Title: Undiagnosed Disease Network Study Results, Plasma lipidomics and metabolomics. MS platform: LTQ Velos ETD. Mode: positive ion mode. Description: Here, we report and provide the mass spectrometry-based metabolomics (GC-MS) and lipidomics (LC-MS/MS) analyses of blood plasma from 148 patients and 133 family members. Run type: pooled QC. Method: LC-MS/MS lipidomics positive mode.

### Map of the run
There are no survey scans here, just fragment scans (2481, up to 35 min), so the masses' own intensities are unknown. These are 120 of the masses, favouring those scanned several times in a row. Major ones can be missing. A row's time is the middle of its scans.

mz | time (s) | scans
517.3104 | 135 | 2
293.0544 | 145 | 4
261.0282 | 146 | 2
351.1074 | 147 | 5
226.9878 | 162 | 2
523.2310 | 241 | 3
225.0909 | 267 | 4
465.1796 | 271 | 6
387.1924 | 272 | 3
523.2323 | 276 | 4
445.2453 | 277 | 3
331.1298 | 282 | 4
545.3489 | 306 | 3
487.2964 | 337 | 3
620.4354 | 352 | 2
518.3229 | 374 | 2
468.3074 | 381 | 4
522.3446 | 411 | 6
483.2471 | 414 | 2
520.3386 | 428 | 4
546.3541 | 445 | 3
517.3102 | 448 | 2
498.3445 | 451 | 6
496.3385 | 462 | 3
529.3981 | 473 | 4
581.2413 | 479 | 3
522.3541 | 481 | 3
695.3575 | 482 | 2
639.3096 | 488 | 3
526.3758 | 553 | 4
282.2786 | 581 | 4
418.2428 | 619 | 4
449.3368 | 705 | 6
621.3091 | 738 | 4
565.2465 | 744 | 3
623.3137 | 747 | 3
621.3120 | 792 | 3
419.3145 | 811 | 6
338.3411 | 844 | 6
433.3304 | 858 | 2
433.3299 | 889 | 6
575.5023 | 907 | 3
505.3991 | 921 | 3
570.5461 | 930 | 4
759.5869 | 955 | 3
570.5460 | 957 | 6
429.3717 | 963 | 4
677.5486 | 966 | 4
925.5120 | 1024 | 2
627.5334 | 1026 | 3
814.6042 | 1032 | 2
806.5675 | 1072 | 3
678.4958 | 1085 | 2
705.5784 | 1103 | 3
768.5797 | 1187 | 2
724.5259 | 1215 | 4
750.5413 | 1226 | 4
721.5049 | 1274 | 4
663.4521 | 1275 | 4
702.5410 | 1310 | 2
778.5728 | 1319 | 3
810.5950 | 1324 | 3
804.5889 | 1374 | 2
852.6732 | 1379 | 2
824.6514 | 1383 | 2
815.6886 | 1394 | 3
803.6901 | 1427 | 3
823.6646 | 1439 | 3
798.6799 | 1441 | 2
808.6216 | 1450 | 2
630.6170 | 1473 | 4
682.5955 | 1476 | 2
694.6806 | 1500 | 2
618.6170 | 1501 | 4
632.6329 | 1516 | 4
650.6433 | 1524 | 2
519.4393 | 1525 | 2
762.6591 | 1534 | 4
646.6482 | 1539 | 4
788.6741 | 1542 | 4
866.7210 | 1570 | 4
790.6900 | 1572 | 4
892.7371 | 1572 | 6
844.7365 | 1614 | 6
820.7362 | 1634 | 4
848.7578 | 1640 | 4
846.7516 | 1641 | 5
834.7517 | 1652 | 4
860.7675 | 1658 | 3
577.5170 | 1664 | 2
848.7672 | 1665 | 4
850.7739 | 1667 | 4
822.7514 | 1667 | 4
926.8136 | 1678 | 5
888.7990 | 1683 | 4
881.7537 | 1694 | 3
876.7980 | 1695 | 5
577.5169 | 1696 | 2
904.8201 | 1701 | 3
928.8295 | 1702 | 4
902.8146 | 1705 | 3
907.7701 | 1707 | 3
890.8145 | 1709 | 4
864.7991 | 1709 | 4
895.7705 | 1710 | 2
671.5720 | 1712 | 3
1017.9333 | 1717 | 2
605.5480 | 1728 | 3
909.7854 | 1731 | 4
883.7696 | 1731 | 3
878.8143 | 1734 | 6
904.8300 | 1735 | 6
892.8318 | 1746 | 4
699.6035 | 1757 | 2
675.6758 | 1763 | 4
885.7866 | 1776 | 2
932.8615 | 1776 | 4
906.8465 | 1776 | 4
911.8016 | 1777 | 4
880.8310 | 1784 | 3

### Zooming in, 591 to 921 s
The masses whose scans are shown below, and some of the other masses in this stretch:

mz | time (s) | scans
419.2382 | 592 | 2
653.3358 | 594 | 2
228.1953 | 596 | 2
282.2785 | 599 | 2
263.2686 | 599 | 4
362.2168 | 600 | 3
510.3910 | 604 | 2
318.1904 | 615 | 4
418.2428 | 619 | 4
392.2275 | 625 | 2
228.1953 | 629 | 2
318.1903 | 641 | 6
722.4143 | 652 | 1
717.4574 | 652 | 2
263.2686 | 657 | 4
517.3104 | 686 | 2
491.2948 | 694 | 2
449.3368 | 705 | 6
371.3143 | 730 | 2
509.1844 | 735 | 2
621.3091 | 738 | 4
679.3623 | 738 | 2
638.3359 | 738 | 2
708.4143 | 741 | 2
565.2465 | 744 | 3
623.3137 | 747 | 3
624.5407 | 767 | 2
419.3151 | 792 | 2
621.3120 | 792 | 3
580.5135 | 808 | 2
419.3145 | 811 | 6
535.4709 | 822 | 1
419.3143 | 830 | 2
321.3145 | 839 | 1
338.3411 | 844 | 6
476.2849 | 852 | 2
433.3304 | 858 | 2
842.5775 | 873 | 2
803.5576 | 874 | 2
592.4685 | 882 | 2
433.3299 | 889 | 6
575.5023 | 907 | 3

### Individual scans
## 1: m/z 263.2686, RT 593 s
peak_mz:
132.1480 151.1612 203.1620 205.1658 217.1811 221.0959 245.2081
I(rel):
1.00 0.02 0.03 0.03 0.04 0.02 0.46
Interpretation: Best ion formula, uncertain: C14H35N2O2+. This scan alone may not settle the call. Some main peaks are unassigned, so the spectrum may be mixed.

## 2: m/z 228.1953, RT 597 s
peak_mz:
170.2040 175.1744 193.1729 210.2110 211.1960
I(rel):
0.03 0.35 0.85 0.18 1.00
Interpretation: Ion formula C13H26NO2+; adduct and structure open. This scan alone may not settle the call. Some main peaks are unassigned, so the spectrum may be mixed.

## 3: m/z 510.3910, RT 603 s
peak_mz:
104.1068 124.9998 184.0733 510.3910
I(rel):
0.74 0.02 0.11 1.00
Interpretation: Probably LPC O-18:0, C26H56NO6P, as [M+H]+. (p = 0.75).
Peak assignments:
  104.1068 C5H14NO+
  184.0733 C5H15NO4P+
  510.3910 precursor

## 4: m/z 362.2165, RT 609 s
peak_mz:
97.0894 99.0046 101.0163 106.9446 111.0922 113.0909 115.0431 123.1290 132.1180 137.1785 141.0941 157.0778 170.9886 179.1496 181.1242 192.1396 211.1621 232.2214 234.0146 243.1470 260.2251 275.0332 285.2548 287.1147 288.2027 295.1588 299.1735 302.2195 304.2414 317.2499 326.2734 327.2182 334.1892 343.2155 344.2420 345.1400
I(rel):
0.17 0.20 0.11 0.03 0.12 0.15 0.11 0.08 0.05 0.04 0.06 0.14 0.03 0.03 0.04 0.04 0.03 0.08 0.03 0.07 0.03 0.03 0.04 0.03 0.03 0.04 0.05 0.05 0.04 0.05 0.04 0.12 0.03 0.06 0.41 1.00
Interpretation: Ion formula C17H32NO7+; adduct and structure open. This scan alone may not settle the call.

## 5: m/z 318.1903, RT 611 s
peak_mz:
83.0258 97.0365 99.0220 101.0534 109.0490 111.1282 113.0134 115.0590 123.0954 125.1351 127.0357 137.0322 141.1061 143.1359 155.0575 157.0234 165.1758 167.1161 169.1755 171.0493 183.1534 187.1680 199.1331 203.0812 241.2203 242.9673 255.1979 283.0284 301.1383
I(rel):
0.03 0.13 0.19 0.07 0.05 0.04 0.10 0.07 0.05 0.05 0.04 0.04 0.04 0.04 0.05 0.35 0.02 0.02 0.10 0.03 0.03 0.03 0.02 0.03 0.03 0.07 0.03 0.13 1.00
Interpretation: Ion formula C15H28NO6+; adduct and structure open. This scan alone may not settle the call. Some main peaks are unassigned, so the spectrum may be mixed.

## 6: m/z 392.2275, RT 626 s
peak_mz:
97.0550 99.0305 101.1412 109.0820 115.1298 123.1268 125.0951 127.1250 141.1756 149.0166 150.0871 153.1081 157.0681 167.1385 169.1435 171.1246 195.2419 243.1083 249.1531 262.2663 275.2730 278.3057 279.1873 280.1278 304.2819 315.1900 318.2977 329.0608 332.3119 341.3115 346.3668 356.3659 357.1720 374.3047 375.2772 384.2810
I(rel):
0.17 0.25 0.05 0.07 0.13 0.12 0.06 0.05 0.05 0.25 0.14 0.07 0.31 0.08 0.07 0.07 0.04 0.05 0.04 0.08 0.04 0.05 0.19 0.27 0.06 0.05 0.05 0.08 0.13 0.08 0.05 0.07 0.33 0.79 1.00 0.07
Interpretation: Best ion formula, uncertain: C18H34NO8+. This scan alone may not settle the call.

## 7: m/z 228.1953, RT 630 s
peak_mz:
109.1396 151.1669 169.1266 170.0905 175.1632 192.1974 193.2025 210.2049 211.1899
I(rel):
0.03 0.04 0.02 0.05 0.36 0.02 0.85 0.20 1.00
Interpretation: Best ion formula, uncertain: C13H26NO2+. This scan alone may not settle the call. Some main peaks are unassigned, so the spectrum may be mixed.

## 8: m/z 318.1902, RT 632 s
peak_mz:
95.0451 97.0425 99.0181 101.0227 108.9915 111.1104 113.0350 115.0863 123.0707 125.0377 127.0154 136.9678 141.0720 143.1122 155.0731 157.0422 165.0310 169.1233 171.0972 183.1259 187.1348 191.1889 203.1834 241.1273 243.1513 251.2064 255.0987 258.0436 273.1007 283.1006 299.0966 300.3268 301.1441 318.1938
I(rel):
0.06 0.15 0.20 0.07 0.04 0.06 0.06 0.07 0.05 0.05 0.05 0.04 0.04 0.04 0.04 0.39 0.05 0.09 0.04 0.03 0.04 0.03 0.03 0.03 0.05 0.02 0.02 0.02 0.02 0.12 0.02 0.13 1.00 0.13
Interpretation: Ion formula C15H28NO6+; adduct and structure open. This scan alone may not settle the call. Some main peaks are unassigned, so the spectrum may be mixed.

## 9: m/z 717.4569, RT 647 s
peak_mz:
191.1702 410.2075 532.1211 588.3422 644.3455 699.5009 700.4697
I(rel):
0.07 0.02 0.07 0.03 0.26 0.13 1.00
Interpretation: Best ion formula, uncertain: C42H61N4O6+. This scan alone may not settle the call. Some main peaks are unassigned, so the spectrum may be mixed.

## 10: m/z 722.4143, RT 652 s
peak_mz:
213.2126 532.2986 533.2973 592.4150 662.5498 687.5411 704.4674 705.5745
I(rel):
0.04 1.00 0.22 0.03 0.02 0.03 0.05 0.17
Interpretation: Best ion formula, uncertain: C42H57N3NaO6+. This scan alone may not settle the call.

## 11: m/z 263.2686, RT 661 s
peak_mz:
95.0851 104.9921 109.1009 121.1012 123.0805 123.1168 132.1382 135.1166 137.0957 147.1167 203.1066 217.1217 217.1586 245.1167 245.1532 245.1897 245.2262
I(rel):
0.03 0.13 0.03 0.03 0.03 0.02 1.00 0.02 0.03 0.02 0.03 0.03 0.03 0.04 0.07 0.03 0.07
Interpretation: Best ion formula, uncertain: C14H35N2O2+. (p = 0.74).
Peak assignments:
  132.1382 C7H18NO+

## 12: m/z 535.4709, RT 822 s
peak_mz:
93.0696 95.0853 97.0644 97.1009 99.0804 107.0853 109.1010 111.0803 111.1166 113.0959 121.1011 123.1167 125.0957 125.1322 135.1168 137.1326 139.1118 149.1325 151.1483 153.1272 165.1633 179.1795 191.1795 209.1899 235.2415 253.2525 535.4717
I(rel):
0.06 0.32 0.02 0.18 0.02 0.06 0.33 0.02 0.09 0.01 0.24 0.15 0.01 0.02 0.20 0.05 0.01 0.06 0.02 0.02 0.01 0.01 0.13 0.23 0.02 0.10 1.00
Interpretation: Ion formula C34H63O4+; adduct and structure open. (p = 0.95). Class: Glycerolipids.
Peak assignments:
  93.0696 C7H9+
  95.0853 C7H11+
  97.0644 C6H9O+
  97.1009 C7H13+
  99.0804 C6H11O+
  107.0853 C8H11+
  109.1010 C8H13+
  111.0803 C7H11O+
  111.1166 C8H15+
  121.1011 C9H13+
  123.1167 C9H15+
  125.1322 C9H17+
  135.1168 C10H15+
  137.1326 C10H17+
  149.1325 C11H17+
  151.1483 C11H19+
  153.1272 C10H17O+
  165.1633 C12H21+
  191.1795 C14H23+
  209.1899 C14H25O+
  235.2415 C17H31+
  253.2525 C17H33O+
  535.4717 precursor

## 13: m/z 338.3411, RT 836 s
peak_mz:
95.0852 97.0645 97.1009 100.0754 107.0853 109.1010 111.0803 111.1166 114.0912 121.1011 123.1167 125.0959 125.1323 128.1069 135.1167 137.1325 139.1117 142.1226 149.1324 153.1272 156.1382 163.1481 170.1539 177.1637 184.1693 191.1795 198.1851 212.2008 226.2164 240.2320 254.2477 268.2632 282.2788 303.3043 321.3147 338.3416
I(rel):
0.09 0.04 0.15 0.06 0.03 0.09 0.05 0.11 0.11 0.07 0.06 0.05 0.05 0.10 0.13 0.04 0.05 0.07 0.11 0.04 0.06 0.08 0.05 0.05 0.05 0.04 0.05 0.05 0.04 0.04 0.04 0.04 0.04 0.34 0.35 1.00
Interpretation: Lipid FA 22:1 amide (C22H43NO, [M+H]+), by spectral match. Class: fatty acid amide.
Peak assignments:
  97.1009 C7H13+
  109.1010 C8H13+
  111.1166 C8H15+
  114.0912 C6H12NO+
  121.1011 C9H13+
  123.1167 C9H15+
  125.1323 C9H17+
  128.1069 C7H14NO+
  135.1167 C10H15+
  137.1325 C10H17+
  139.1117 C9H15O+
  142.1226 C8H16NO+
  149.1324 C11H17+
  153.1272 C10H17O+
  156.1382 C9H18NO+
  163.1481 C12H19+
  170.1539 C10H20NO+
  177.1637 C13H21+
  184.1693 C11H22NO+
  198.1851 C12H24NO+
  212.2008 C13H26NO+
  226.2164 C14H28NO+
  240.2320 C15H30NO+
  254.2477 C16H32NO+
  268.2632 C17H34NO+
  282.2788 C18H36NO+
  303.3043 C22H39+
  321.3147 C22H41O+
  338.3416 precursor

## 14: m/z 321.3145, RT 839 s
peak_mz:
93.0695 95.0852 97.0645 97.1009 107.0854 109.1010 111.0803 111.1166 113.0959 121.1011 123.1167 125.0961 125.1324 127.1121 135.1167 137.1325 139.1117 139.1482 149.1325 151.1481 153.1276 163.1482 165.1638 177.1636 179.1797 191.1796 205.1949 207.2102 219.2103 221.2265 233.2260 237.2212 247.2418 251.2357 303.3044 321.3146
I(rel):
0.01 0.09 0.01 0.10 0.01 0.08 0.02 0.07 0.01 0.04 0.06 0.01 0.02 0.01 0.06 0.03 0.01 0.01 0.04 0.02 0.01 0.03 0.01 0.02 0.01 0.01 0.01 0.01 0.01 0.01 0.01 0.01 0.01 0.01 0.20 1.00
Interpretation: Comes out with scan 13, and together they fit one molecule, C22H43NO, as [M+H]+ there and [M+H-NH3]+ here. The ion is then C22H41O+.
Peak assignments:
  93.0695 C7H9+
  95.0852 C7H11+
  97.0645 C6H9O+
  97.1009 C7H13+
  107.0854 C8H11+
  109.1010 C8H13+
  111.0803 C7H11O+
  111.1166 C8H15+
  113.0959 C7H13O+
  121.1011 C9H13+
  123.1167 C9H15+
  125.0961 C8H13O+
  125.1324 C9H17+
  135.1167 C10H15+
  137.1325 C10H17+
  139.1117 C9H15O+
  139.1482 C10H19+
  149.1325 C11H17+
  151.1481 C11H19+
  153.1276 C10H17O+
  163.1482 C12H19+
  165.1638 C12H21+
  177.1636 C13H21+
  179.1797 C13H23+
  191.1796 C14H23+
  205.1949 C15H25+
  207.2102 C15H27+
  219.2103 C16H27+
  221.2265 C16H29+
  233.2260 C17H29+
  237.2212 C16H29O+
  247.2418 C18H31+
  251.2357 C17H31O+
  303.3044 C22H39+
  321.3146 precursor

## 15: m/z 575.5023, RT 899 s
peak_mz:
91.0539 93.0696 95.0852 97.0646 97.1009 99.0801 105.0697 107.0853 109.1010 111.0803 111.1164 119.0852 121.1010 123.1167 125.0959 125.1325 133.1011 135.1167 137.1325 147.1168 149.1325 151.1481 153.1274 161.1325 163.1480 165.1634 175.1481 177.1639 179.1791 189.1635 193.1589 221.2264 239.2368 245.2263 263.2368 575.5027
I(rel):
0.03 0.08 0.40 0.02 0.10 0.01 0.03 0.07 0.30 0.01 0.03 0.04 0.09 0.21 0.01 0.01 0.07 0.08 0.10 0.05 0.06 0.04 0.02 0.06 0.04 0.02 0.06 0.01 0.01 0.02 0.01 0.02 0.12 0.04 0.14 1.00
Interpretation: Ion formula C37H67O4+; adduct and structure open. (p = 0.99). Class: Glycerolipids.
Peak assignments:
  91.0539 C7H7+
  93.0696 C7H9+
  95.0852 C7H11+
  97.0646 C6H9O+
  97.1009 C7H13+
  105.0697 C8H9+
  107.0853 C8H11+
  109.1010 C8H13+
  111.1164 C8H15+
  119.0852 C9H11+
  121.1010 C9H13+
  123.1167 C9H15+
  133.1011 C10H13+
  135.1167 C10H15+
  137.1325 C10H17+
  147.1168 C11H15+
  149.1325 C11H17+
  151.1481 C11H19+
  153.1274 C10H17O+
  161.1325 C12H17+
  163.1480 C12H19+
  165.1634 C12H21+
  175.1481 C13H19+
  189.1635 C14H21+
  221.2264 C16H29+
  239.2368 C16H31O+
  245.2263 C18H29+
  263.2368 C18H31O+
  575.5027 precursor

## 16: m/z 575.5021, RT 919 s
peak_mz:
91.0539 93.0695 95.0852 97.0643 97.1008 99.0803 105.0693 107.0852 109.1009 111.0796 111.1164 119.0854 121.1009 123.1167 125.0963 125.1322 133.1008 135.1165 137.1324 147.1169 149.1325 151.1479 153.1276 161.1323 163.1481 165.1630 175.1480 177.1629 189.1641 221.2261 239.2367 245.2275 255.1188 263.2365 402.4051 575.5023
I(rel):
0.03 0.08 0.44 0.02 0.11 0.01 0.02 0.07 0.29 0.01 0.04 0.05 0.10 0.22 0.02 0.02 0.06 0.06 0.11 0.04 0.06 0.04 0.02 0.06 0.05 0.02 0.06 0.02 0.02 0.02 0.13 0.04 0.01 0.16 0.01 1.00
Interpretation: Ion formula C37H67O4+; adduct and structure open. (p = 0.99). Class: Glycerolipids.
Peak assignments:
  91.0539 C7H7+
  93.0695 C7H9+
  95.0852 C7H11+
  97.1008 C7H13+
  105.0693 C8H9+
  107.0852 C8H11+
  109.1009 C8H13+
  111.1164 C8H15+
  119.0854 C9H11+
  121.1009 C9H13+
  123.1167 C9H15+
  125.1322 C9H17+
  133.1008 C10H13+
  135.1165 C10H15+
  137.1324 C10H17+
  147.1169 C11H15+
  149.1325 C11H17+
  151.1479 C11H19+
  153.1276 C10H17O+
  161.1323 C12H17+
  163.1481 C12H19+
  165.1630 C12H21+
  175.1480 C13H19+
  177.1629 C13H21+
  221.2261 C16H29+
  239.2367 C16H31O+
  263.2365 C18H31O+
  575.5023 precursor

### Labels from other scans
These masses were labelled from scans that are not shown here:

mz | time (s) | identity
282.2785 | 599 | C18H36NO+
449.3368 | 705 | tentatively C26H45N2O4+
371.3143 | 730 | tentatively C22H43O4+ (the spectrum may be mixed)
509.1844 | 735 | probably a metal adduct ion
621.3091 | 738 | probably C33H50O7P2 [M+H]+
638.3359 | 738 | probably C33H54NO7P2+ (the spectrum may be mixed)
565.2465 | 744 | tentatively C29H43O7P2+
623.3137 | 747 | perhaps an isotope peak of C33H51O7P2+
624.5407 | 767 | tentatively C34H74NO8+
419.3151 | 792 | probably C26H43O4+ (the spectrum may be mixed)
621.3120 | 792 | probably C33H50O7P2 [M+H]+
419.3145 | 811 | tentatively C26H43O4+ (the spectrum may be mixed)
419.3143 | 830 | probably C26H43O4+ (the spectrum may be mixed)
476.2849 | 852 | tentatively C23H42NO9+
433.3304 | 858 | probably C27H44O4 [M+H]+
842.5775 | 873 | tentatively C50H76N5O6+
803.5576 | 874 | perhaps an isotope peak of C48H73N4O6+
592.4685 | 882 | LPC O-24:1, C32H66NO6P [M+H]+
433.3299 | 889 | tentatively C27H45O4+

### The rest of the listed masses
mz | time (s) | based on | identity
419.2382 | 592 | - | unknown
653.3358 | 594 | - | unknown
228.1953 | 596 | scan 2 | probably C13H26NO2+ (the spectrum may be mixed)
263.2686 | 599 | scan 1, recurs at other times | tentatively C14H35N2O2+ (the spectrum may be mixed) (perhaps background, or a peak's tail)
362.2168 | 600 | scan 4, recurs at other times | probably C17H32NO7+ (perhaps background, or a peak's tail)
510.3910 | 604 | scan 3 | likely LPC O-18:0, C26H56NO6P [M+H]+
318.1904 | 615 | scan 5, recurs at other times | probably C15H28NO6+ (the spectrum may be mixed) (perhaps background, or a peak's tail)
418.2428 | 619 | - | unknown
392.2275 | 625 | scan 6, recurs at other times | tentatively C18H34NO8+ (perhaps background, or a peak's tail)
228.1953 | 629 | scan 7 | tentatively C13H26NO2+ (the spectrum may be mixed)
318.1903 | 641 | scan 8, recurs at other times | probably C15H28NO6+ (the spectrum may be mixed) (perhaps background, or a peak's tail)
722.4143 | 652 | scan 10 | tentatively C42H57N3NaO6+
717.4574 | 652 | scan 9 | tentatively C42H61N4O6+ (the spectrum may be mixed)
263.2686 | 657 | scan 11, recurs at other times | tentatively C14H35N2O2+ (perhaps background, or a peak's tail)
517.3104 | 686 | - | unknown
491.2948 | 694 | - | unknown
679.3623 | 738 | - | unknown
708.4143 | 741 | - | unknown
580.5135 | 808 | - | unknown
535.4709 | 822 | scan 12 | C34H63O4+
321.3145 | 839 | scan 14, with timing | probably [M+H-NH3]+ of the molecule that gives 338.3411 (putatively FA 22:1 amide), usually a lab contaminant
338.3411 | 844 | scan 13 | putatively FA 22:1 amide, C22H43NO [M+H]+, usually a lab contaminant
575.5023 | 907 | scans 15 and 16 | C37H67O4+

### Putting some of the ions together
- At 844 s, 2 masses probably come from one molecule, putatively FA 22:1 amide (C22H43NO), usually a lab contaminant: 338.3411 [M+H]+ and 321.3145 [M+H-NH3]+.